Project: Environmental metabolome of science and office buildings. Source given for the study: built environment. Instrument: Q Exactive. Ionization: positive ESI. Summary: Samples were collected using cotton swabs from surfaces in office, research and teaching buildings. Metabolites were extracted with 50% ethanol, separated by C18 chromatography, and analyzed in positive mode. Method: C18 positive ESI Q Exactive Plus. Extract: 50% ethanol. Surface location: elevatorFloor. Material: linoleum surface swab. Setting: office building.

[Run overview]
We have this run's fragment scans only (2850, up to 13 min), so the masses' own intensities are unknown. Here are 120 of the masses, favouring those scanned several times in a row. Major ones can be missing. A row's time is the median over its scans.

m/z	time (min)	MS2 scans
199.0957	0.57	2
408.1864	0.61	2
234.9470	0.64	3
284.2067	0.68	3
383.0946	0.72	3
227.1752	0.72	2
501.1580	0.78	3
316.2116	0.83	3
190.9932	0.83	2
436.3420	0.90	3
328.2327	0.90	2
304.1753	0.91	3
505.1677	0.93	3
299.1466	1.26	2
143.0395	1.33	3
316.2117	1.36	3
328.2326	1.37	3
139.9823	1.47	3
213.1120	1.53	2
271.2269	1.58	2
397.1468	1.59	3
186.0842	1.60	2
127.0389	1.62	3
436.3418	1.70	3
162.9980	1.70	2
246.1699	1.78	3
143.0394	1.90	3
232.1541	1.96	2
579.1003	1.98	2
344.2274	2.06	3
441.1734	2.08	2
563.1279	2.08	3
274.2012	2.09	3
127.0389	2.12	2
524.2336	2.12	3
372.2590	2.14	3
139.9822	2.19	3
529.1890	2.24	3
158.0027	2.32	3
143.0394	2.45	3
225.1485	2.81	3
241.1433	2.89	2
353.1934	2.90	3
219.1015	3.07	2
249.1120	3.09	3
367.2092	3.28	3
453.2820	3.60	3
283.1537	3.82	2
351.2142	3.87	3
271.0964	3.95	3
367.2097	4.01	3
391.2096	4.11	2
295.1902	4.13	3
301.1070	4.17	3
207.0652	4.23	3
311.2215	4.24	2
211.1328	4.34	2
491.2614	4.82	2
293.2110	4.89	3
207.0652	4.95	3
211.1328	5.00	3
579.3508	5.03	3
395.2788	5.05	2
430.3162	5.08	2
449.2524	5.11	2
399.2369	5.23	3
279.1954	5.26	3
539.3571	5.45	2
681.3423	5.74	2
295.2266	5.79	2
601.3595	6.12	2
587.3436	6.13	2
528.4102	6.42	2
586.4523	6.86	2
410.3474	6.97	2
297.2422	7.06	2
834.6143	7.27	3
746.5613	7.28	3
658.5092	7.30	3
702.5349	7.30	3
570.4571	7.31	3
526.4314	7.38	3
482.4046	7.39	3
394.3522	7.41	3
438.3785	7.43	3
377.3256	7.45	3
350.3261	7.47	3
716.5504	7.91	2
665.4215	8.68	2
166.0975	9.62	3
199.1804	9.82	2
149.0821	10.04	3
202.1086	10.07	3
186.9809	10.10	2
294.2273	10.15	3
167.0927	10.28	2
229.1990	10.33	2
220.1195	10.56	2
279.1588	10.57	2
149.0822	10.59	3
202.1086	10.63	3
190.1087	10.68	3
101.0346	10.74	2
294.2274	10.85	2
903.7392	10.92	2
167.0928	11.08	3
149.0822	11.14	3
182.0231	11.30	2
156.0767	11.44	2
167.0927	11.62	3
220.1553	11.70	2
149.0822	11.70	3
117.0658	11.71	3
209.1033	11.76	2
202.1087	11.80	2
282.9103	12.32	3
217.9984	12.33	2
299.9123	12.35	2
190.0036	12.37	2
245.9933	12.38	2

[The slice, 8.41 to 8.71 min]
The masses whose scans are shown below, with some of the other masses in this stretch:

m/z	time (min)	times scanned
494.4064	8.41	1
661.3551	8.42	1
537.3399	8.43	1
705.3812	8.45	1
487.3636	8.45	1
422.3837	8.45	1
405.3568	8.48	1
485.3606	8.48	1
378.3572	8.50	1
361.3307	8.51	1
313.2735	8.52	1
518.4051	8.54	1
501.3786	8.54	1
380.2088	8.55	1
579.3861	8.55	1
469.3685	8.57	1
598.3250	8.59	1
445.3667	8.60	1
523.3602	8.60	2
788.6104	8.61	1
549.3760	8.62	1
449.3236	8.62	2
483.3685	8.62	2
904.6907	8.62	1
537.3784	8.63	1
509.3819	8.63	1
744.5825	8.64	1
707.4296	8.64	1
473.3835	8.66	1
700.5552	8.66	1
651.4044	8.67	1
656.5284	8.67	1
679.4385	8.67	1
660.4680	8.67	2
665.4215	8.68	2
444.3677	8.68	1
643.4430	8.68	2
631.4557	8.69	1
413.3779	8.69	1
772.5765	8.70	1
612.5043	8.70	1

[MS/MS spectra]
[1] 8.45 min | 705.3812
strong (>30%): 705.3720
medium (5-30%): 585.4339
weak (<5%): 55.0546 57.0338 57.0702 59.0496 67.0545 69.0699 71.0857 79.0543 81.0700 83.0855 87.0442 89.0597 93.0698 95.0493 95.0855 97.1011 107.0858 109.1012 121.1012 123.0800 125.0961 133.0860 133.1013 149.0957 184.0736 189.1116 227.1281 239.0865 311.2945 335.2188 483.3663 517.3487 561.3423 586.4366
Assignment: By mass alone: 133.1013 C10H13+, 133.0860 C6H13O3+, 125.0961 C8H13O+, 121.1012 C9H13+, 109.1012 C8H13+, 107.0858 C8H11+, 97.1011 C7H13+, 95.0855 C7H11+, 93.0698 C7H9+, 89.0597 C4H9O2+, 87.0442 C4H7O2+, 83.0855 C6H11+, 81.0700 C6H9+, 71.0857 C5H11+, 69.0699 C5H9+, 67.0545 C5H7+, 59.0496 C3H7O+, 57.0702 C4H9+, 57.0338 C3H5O+, 55.0546 C4H7+. Often a marker: 89.0597 (polyethylene glycol unit); isomers are possible. Formula candidates: C34H61N2O9S2+ 0.22. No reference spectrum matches.

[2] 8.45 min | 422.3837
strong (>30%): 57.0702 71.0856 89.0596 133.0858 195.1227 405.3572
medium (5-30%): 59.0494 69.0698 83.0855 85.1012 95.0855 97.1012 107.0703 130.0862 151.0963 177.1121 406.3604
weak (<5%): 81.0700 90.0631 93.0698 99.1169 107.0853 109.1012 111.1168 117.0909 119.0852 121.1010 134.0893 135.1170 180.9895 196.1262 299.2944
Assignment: [M+NH4]+ of C23H48O5; a weak lead is 2-[2-[2-(2-pentadecoxyethoxy)ethoxy]ethoxy]ethanol, CCCCCCCCCCCCCCCOCCOCCOCCOCCO or something close to it. (p = 0.70). Likely class: Organooxygen compounds.
Peak formulas, by exact mass:
57.0702 C4H9+
59.0494 C3H7O+
69.0698 C5H9+
71.0856 C5H11+
81.0700 C6H9+
83.0855 C6H11+
85.1012 C6H13+
95.0855 C7H11+
97.1012 C7H13+
99.1169 C7H15+
107.0703 C4H11O3+
151.0963 C6H15O4+
195.1227 C8H19O5+
405.3572 C23H49O5+

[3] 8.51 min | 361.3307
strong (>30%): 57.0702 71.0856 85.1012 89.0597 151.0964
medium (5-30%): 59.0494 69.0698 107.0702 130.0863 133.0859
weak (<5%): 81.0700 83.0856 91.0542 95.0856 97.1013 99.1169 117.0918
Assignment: [M+H]+ of C21H44O4; a weak lead is 2-[2-(2-pentadecoxyethoxy)ethoxy]ethanol, CCCCCCCCCCCCCCCOCCOCCOCCO or something close to it. (p = 0.67). Likely class: Organooxygen compounds.
Peak formulas, by exact mass:
57.0702 C4H9+
59.0494 C3H7O+
69.0698 C5H9+
71.0856 C5H11+
81.0700 C6H9+
83.0856 C6H11+
85.1012 C6H13+
97.1013 C7H13+
107.0702 C4H11O3+
151.0964 C6H15O4+

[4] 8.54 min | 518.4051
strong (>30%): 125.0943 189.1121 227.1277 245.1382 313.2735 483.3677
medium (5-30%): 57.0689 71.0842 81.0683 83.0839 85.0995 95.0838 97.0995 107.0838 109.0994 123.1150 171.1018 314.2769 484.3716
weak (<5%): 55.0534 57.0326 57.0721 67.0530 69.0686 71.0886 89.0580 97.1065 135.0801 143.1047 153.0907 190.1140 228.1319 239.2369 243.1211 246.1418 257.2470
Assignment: Tentative composition C28H56NO7+.
Peak formulas, by exact mass:
57.0689 C4H9+
153.0907 C9H13O2+
171.1018 C9H15O3+
189.1121 C9H17O4+
227.1277 C12H19O4+
239.2369 C16H31O+
245.1382 C12H21O5+
313.2735 C19H37O3+
483.3677 C28H51O6+

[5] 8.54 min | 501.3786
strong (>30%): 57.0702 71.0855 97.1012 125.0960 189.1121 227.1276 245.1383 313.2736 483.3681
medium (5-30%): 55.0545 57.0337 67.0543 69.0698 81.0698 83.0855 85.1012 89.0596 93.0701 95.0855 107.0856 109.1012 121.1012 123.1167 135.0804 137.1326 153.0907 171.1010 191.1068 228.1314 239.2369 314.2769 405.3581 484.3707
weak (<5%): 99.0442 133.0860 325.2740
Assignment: Tentative composition C28H53O7+.
Peak formulas, by exact mass:
55.0545 C4H7+
57.0337 C3H5O+
57.0702 C4H9+
67.0543 C5H7+
69.0698 C5H9+
71.0855 C5H11+
81.0698 C6H9+
83.0855 C6H11+
85.1012 C6H13+
93.0701 C7H9+
95.0855 C7H11+
97.1012 C7H13+
99.0442 C5H7O2+
107.0856 C8H11+
109.1012 C8H13+
121.1012 C9H13+
123.1167 C9H15+
125.0960 C8H13O+
135.0804 C9H11O+
137.1326 C10H17+
153.0907 C9H13O2+
171.1010 C9H15O3+
189.1121 C9H17O4+
191.1068 C12H15O2+
227.1276 C12H19O4+
239.2369 C16H31O+
245.1383 C12H21O5+
313.2736 C19H37O3+
325.2740 C20H37O3+
405.3581 C23H49O5+
483.3681 C28H51O6+

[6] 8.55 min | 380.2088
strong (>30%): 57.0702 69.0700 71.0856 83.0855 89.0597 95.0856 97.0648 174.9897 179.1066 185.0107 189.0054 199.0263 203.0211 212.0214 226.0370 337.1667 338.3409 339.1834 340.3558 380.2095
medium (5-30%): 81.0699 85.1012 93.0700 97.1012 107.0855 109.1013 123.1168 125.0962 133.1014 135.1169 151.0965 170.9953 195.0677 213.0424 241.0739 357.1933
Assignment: By mass alone: 151.0965 C6H15O4+, 135.1169 C10H15+, 133.1014 C10H13+, 125.0962 C8H13O+, 123.1168 C9H15+, 109.1013 C8H13+, 107.0855 C8H11+, 97.1012 C7H13+, 97.0648 C6H9O+, 95.0856 C7H11+, 93.0700 C7H9+, 89.0597 C4H9O2+, 85.1012 C6H13+, 83.0855 C6H11+, 81.0699 C6H9+, 71.0856 C5H11+, 69.0700 C5H9+, 57.0702 C4H9+. Often a marker: 89.0597 (polyethylene glycol unit); isomers are possible. Formula candidates: C17H34NO6S+ 0.19. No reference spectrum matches.

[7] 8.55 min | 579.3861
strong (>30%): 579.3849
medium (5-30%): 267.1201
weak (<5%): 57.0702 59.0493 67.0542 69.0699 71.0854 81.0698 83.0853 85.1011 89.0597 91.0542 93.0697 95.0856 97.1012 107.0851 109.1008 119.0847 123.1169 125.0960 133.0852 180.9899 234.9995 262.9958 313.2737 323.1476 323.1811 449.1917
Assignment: Tentative composition C31H56NaO8+.
Peak formulas, by exact mass:
57.0702 C4H9+
59.0493 C3H7O+
67.0542 C5H7+
69.0699 C5H9+
71.0854 C5H11+
81.0698 C6H9+
83.0853 C6H11+
85.1011 C6H13+
91.0542 C7H7+
93.0697 C7H9+
95.0856 C7H11+
97.1012 C7H13+
107.0851 C8H11+
109.1008 C8H13+
119.0847 C9H11+
123.1169 C9H15+
125.0960 C8H13O+
267.1201 C12H20NaO5+
313.2737 C19H37O3+
323.1476 C15H24NaO6+
579.3849 C31H56NaO8+ (precursor)

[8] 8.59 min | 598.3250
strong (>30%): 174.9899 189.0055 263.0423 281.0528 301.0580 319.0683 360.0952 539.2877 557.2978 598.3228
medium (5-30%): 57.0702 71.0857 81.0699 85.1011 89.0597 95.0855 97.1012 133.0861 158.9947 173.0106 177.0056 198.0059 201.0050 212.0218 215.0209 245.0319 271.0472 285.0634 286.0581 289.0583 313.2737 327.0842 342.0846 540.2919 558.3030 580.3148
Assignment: By mass alone: 133.0861 C6H13O3+, 97.1012 C7H13+, 95.0855 C7H11+, 89.0597 C4H9O2+, 85.1011 C6H13+, 81.0699 C6H9+, 71.0857 C5H11+, 57.0702 C4H9+. Often a marker: 89.0597 (polyethylene glycol unit); isomers are possible. Formula: undetermined. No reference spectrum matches.

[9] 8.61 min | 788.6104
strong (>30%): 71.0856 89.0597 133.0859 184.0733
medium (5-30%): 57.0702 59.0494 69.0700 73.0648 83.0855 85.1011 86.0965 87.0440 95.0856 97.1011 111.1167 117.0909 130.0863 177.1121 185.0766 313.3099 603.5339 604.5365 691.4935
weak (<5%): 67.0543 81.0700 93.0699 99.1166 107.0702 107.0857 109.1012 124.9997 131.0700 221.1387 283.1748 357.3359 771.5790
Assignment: By mass alone: 133.0859 C6H13O3+, 130.0863 C6H12NO2+, 117.0909 C6H13O2+, 111.1167 C8H15+, 97.1011 C7H13+, 95.0856 C7H11+, 89.0597 C4H9O2+, 87.0440 C4H7O2+, 86.0965 C5H12N+, 85.1011 C6H13+, 83.0855 C6H11+, 73.0648 C4H9O+, 71.0856 C5H11+, 69.0700 C5H9+, 59.0494 C3H7O+, 57.0702 C4H9+. Often a marker: 133.0859 (polyethylene glycol unit), 89.0597 (polyethylene glycol unit); isomers are possible. Formula: undetermined. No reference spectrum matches.

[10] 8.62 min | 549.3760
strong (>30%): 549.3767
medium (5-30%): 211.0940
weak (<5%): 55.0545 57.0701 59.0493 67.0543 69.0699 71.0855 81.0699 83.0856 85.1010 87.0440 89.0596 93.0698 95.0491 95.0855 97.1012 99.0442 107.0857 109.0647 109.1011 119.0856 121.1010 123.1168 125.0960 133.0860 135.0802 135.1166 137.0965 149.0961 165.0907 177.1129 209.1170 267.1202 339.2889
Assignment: Tentative composition C30H54NaO7+.
Peak formulas, by exact mass:
57.0701 C4H9+
59.0493 C3H7O+
67.0543 C5H7+
69.0699 C5H9+
71.0855 C5H11+
81.0699 C6H9+
83.0856 C6H11+
85.1010 C6H13+
87.0440 C4H7O2+
93.0698 C7H9+
95.0491 C6H7O+
95.0855 C7H11+
97.1012 C7H13+
99.0442 C5H7O2+
107.0857 C8H11+
109.1011 C8H13+
121.1010 C9H13+
123.1168 C9H15+
125.0960 C8H13O+
135.1166 C10H15+
137.0965 C9H13O+
149.0961 C10H13O+
211.0940 C9H16NaO4+
267.1202 C12H20NaO5+
339.2889 C21H39O3+
549.3767 C30H54NaO7+ (precursor)

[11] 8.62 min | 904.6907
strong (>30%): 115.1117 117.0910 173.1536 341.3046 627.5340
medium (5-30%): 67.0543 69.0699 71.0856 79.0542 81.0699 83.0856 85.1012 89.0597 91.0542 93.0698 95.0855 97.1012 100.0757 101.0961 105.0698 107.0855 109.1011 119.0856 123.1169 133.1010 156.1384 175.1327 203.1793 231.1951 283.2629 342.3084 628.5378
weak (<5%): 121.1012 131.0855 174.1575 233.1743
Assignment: C46H98NO15+; most likely C46H94O15 as [M+NH4]+. No structure assigned. (p = 0.85). Likely class: Organooxygen compounds. A better scan would help confirm this.
Chance of each structure for C46H94O15 [M+NH4]+:
CCCCCCCCCCCCCCCCCCOCCOCCOCCOCCOCCOCCOCCOCCOCCOCCOCCOCCOCCOCCO (40%)
not listed (60%)
Peak formulas, by exact mass:
67.0543 C5H7+
69.0699 C5H9+
71.0856 C5H11+
79.0542 C6H7+
81.0699 C6H9+
83.0856 C6H11+
85.1012 C6H13+
89.0597 C4H9O2+
91.0542 C7H7+
93.0698 C7H9+
95.0855 C7H11+
97.1012 C7H13+
101.0961 C6H13O+
105.0698 C8H9+
107.0855 C8H11+
109.1011 C8H13+
115.1117 C7H15O+
117.0910 C6H13O2+
119.0856 C9H11+
121.1012 C9H13+
123.1169 C9H15+
131.0855 C10H11+
133.1010 C10H13+
156.1384 C9H18NO+
173.1536 C10H21O2+
175.1327 C9H19O3+
203.1793 C15H23+
231.1951 C13H27O3+
233.1743 C12H25O4+
283.2629 C18H35O2+
341.3046 C21H41O3+

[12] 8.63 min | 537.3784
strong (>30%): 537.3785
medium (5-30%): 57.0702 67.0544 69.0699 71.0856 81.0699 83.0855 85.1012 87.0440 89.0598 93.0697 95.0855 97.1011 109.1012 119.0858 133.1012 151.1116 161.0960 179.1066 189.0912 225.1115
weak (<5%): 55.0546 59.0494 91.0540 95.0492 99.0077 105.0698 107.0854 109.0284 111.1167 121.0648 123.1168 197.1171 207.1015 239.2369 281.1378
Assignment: Tentative composition C29H54NaO7+. A better scan would help confirm this. (p = 0.65).
Peak formulas, by exact mass:
55.0546 C4H7+
57.0702 C4H9+
59.0494 C3H7O+
67.0544 C5H7+
69.0699 C5H9+
71.0856 C5H11+
81.0699 C6H9+
83.0855 C6H11+
85.1012 C6H13+
87.0440 C4H7O2+
91.0540 C7H7+
93.0697 C7H9+
95.0492 C6H7O+
95.0855 C7H11+
97.1011 C7H13+
99.0077 C4H3O3+
105.0698 C8H9+
107.0854 C8H11+
109.0284 C6H5O2+
109.1012 C8H13+
111.1167 C8H15+
119.0858 C9H11+
121.0648 C8H9O+
123.1168 C9H15+
133.1012 C10H13+
151.1116 C10H15O+
161.0960 C11H13O+
179.1066 C11H15O2+
189.0912 C12H13O2+
197.1171 C11H17O3+
207.1015 C12H15O3+
225.1115 C12H17O4+
239.2369 C16H31O+
281.1378 C15H21O5+
537.3785 C29H54NaO7+ (precursor)

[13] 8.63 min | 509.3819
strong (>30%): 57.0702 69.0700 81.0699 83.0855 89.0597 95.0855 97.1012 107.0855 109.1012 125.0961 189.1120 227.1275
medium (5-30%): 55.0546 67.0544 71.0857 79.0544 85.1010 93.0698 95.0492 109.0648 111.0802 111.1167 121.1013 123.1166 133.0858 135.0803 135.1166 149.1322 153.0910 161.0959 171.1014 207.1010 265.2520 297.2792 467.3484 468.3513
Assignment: Formula candidates: C30H53O6+ 0.53. If right, neutral C30H52O6, [M+H]+. Under C30H53O6+: assigned ions: 297.2792 C19H37O2+, 265.2520 C18H33O+, 227.1275 C12H19O4+, 207.1010 C12H15O3+, 189.1120 C9H17O4+, 171.1014 C9H15O3+, 161.0959 C11H13O+, 153.0910 C9H13O2+, 149.1322 C11H17+, 135.1166 C10H15+, 135.0803 C9H11O+, 125.0961 C8H13O+, 123.1166 C9H15+, 121.1013 C9H13+, 111.1167 C8H15+, 111.0802 C7H11O+, 109.1012 C8H13+, 109.0648 C7H9O+, 107.0855 C8H11+, 97.1012 C7H13+, 95.0855 C7H11+, 95.0492 C6H7O+, 93.0698 C7H9+, 85.1010 C6H13+, 83.0855 C6H11+, 81.0699 C6H9+, 79.0544 C6H7+, 71.0857 C5H11+, 69.0700 C5H9+, 67.0544 C5H7+, 57.0702 C4H9+, 55.0546 C4H7+. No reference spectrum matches.

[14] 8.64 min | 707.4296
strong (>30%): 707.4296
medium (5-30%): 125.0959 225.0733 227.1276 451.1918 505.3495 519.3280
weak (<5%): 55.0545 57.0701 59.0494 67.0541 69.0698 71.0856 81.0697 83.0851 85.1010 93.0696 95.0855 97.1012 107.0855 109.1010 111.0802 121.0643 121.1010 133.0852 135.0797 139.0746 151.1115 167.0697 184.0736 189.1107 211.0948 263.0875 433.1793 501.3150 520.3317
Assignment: By mass alone: 151.1115 C10H15O+, 125.0959 C8H13O+, 121.1010 C9H13+, 111.0802 C7H11O+, 109.1010 C8H13+, 107.0855 C8H11+, 97.1012 C7H13+, 95.0855 C7H11+, 93.0696 C7H9+, 83.0851 C6H11+, 81.0697 C6H9+, 71.0856 C5H11+, 69.0698 C5H9+, 67.0541 C5H7+, 59.0494 C3H7O+, 57.0701 C4H9+. Formula: undetermined. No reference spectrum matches.

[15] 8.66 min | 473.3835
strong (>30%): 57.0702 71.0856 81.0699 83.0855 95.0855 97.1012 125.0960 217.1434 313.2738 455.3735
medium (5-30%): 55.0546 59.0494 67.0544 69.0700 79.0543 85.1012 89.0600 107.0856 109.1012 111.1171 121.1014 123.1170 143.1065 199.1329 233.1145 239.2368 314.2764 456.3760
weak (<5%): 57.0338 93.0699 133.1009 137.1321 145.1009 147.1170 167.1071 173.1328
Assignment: Tentative composition C27H53O6+.
Peak formulas, by exact mass:
55.0546 C4H7+
57.0702 C4H9+
59.0494 C3H7O+
67.0544 C5H7+
69.0700 C5H9+
71.0856 C5H11+
79.0543 C6H7+
81.0699 C6H9+
83.0855 C6H11+
85.1012 C6H13+
95.0855 C7H11+
97.1012 C7H13+
107.0856 C8H11+
109.1012 C8H13+
111.1171 C8H15+
121.1014 C9H13+
123.1170 C9H15+
125.0960 C8H13O+
143.1065 C8H15O2+
199.1329 C11H19O3+
217.1434 C11H21O4+
239.2368 C16H31O+
313.2738 C19H37O3+
455.3735 C27H51O5+

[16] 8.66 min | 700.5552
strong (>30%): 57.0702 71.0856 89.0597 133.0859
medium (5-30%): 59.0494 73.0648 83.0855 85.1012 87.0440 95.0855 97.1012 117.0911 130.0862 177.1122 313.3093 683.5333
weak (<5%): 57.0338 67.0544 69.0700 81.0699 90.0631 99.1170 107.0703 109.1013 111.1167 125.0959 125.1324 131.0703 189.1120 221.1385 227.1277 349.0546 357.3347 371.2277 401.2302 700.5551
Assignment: [M+NH4]+ of C36H74O11; a weak lead is CCCCCCCCCCCCCCCCOCCOCCOCCOCCOCCOCCOCCOCCOCCOCCO or something close to it. (p = 0.52). Likely class: Organooxygen compounds.
Chance of each structure for C36H74O11 [M+NH4]+:
CCCCCCCCCCCCCCCCOCCOCCOCCOCCOCCOCCOCCOCCOCCOCCO (40%)
not listed (60%)
Peak formulas, by exact mass:
57.0702 C4H9+
59.0494 C3H7O+
71.0856 C5H11+
73.0648 C4H9O+
83.0855 C6H11+
85.1012 C6H13+
87.0440 C4H7O2+
89.0597 C4H9O2+
95.0855 C7H11+
97.1012 C7H13+
99.1170 C7H15+
111.1167 C8H15+
117.0911 C6H13O2+
133.0859 C6H13O3+
177.1122 C8H17O4+
227.1277 C12H19O4+
313.3093 C20H41O2+
700.5551 C36H78NO11+ (precursor)

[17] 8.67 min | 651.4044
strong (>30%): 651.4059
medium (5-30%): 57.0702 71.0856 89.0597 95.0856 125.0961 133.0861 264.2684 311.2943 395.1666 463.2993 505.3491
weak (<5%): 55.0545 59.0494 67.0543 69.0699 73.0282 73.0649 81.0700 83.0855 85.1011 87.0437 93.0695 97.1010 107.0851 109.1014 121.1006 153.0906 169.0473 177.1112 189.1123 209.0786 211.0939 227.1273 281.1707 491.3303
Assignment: C34H60NaO10+; most likely C34H60O10 as [M+Na]+. No structure assigned. (p = 0.75).
Peak formulas, by exact mass:
55.0545 C4H7+
57.0702 C4H9+
59.0494 C3H7O+
67.0543 C5H7+
69.0699 C5H9+
71.0856 C5H11+
73.0282 C3H5O2+
73.0649 C4H9O+
81.0700 C6H9+
83.0855 C6H11+
85.1011 C6H13+
87.0437 C4H7O2+
93.0695 C7H9+
95.0856 C7H11+
97.1010 C7H13+
107.0851 C8H11+
109.1014 C8H13+
121.1006 C9H13+
125.0961 C8H13O+
153.0906 C9H13O2+
169.0473 C6H10NaO4+
189.1123 C9H17O4+
209.0786 C9H14NaO4+
211.0939 C9H16NaO4+
227.1273 C12H19O4+
311.2943 C20H39O2+
395.1666 C18H28NaO8+
505.3491 C28H50NaO6+
651.4059 C34H60NaO10+ (precursor)

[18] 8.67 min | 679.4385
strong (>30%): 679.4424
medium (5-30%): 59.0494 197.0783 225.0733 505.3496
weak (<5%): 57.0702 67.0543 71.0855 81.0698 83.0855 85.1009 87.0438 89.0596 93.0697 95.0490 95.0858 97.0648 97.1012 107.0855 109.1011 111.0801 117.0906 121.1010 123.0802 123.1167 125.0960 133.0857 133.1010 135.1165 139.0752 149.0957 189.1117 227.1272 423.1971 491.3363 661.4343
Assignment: Tentative composition C36H64NaO10+.
Peak formulas, by exact mass:
57.0702 C4H9+
59.0494 C3H7O+
67.0543 C5H7+
71.0855 C5H11+
81.0698 C6H9+
83.0855 C6H11+
85.1009 C6H13+
87.0438 C4H7O2+
93.0697 C7H9+
95.0490 C6H7O+
95.0858 C7H11+
97.0648 C6H9O+
97.1012 C7H13+
107.0855 C8H11+
109.1011 C8H13+
111.0801 C7H11O+
117.0906 C6H13O2+
121.1010 C9H13+
123.0802 C8H11O+
123.1167 C9H15+
125.0960 C8H13O+
133.1010 C10H13+
135.1165 C10H15+
139.0752 C8H11O2+
149.0957 C10H13O+
189.1117 C9H17O4+
197.0783 C8H14NaO4+
225.0733 C9H14NaO5+
227.1272 C12H19O4+
423.1971 C20H32NaO8+
491.3363 C29H47O6+
505.3496 C28H50NaO6+
679.4424 C36H64NaO10+ (precursor)

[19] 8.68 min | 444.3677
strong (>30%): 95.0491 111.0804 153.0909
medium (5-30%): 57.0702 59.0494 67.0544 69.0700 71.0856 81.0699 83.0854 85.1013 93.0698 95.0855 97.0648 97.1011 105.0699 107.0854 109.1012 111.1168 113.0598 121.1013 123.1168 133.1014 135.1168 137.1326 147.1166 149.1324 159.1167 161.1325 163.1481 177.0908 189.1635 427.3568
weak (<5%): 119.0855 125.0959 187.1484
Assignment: Tentative composition C25H50NO5+. (p = 0.69).
Peak formulas, by exact mass:
57.0702 C4H9+
59.0494 C3H7O+
67.0544 C5H7+
69.0700 C5H9+
71.0856 C5H11+
81.0699 C6H9+
83.0854 C6H11+
85.1013 C6H13+
93.0698 C7H9+
95.0491 C6H7O+
95.0855 C7H11+
97.0648 C6H9O+
97.1011 C7H13+
105.0699 C8H9+
107.0854 C8H11+
109.1012 C8H13+
111.0804 C7H11O+
111.1168 C8H15+
113.0598 C6H9O2+
119.0855 C9H11+
121.1013 C9H13+
123.1168 C9H15+
125.0959 C8H13O+
133.1014 C10H13+
135.1168 C10H15+
137.1326 C10H17+
147.1166 C11H15+
149.1324 C11H17+
153.0909 C9H13O2+
159.1167 C12H15+
161.1325 C12H17+
163.1481 C12H19+
177.0908 C11H13O2+
187.1484 C14H19+
189.1635 C14H21+

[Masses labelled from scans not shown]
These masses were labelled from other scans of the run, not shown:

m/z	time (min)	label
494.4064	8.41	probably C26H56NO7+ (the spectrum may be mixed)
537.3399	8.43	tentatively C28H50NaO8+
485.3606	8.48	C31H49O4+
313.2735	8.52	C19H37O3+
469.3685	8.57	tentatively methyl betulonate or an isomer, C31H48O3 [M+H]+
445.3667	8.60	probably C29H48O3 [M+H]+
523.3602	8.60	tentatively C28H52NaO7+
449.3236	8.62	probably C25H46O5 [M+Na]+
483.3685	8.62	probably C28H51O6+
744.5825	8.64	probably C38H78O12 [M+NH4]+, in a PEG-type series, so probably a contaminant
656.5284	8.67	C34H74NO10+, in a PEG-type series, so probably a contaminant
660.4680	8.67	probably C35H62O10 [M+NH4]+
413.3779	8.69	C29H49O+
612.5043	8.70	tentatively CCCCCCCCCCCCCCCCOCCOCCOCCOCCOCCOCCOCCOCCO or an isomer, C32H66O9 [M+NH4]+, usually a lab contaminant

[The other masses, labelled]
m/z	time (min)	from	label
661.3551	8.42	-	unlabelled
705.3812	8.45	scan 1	unlabelled
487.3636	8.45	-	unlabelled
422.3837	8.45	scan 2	tentatively 2-[2-[2-(2-pentadecoxyethoxy)ethoxy]ethoxy]ethanol or an isomer, C23H48O5 [M+NH4]+, usually a lab contaminant
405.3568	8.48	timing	probably [M+H]+ of the molecule that gives 422.3837 (C23H48O5), usually a lab contaminant
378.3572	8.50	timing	probably [M+NH4]+ of the molecule that gives 361.3307 (tentatively 2-[2-(2-pentadecoxyethoxy)ethoxy]ethanol or an isomer), usually a lab contaminant
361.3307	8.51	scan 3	tentatively 2-[2-(2-pentadecoxyethoxy)ethoxy]ethanol or an isomer, C21H44O4 [M+H]+, usually a lab contaminant
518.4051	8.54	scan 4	tentatively C28H56NO7+
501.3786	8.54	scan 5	tentatively C28H53O7+
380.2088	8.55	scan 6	unlabelled
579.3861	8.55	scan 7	tentatively C31H56NaO8+
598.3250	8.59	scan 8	unlabelled
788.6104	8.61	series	probably an ethoxylated polymer, one of a series with steps of C2H4O
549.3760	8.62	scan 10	tentatively C30H54NaO7+
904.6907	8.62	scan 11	probably C46H94O15 [M+NH4]+
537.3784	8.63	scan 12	tentatively C29H54NaO7+
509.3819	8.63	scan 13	unlabelled
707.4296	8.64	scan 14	unlabelled
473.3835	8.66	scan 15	tentatively C27H53O6+
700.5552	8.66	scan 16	tentatively CCCCCCCCCCCCCCCCOCCOCCOCCOCCOCCOCCOCCOCCOCCOCCO or an isomer, C36H74O11 [M+NH4]+, usually a lab contaminant
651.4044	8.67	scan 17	probably C34H60O10 [M+Na]+
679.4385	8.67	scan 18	tentatively C36H64NaO10+
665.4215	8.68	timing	probably [M+Na]+ of the molecule that gives 660.4680 (C35H62O10)
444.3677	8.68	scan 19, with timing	probably [M+NH4]+ of the molecule that gives 449.3236 (C25H46O5)
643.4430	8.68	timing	probably [M+H]+ of the molecule that gives 660.4680 (C35H62O10)
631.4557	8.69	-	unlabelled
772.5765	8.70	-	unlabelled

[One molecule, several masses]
- At 8.45 min, 2 masses probably come from one molecule, tentatively 2-[2-[2-(2-pentadecoxyethoxy)ethoxy]ethoxy]ethanol or an isomer (C23H48O5), usually a lab contaminant: 422.3837 [M+NH4]+ and 405.3568 [M+H]+.
- At 8.51 min, 2 masses probably come from one molecule, tentatively 2-[2-(2-pentadecoxyethoxy)ethoxy]ethanol or an isomer (C21H44O4), usually a lab contaminant: 361.3307 [M+H]+ and 378.3572 [M+NH4]+.
- At 8.62 min, 2 masses probably come from one molecule, C25H46O5: 449.3236 [M+Na]+ and 444.3677 [M+NH4]+.
- At 8.67 min, 3 masses probably come from one molecule, C35H62O10: 660.4680 [M+NH4]+, 643.4430 [M+H]+ and 665.4215 [M+Na]+.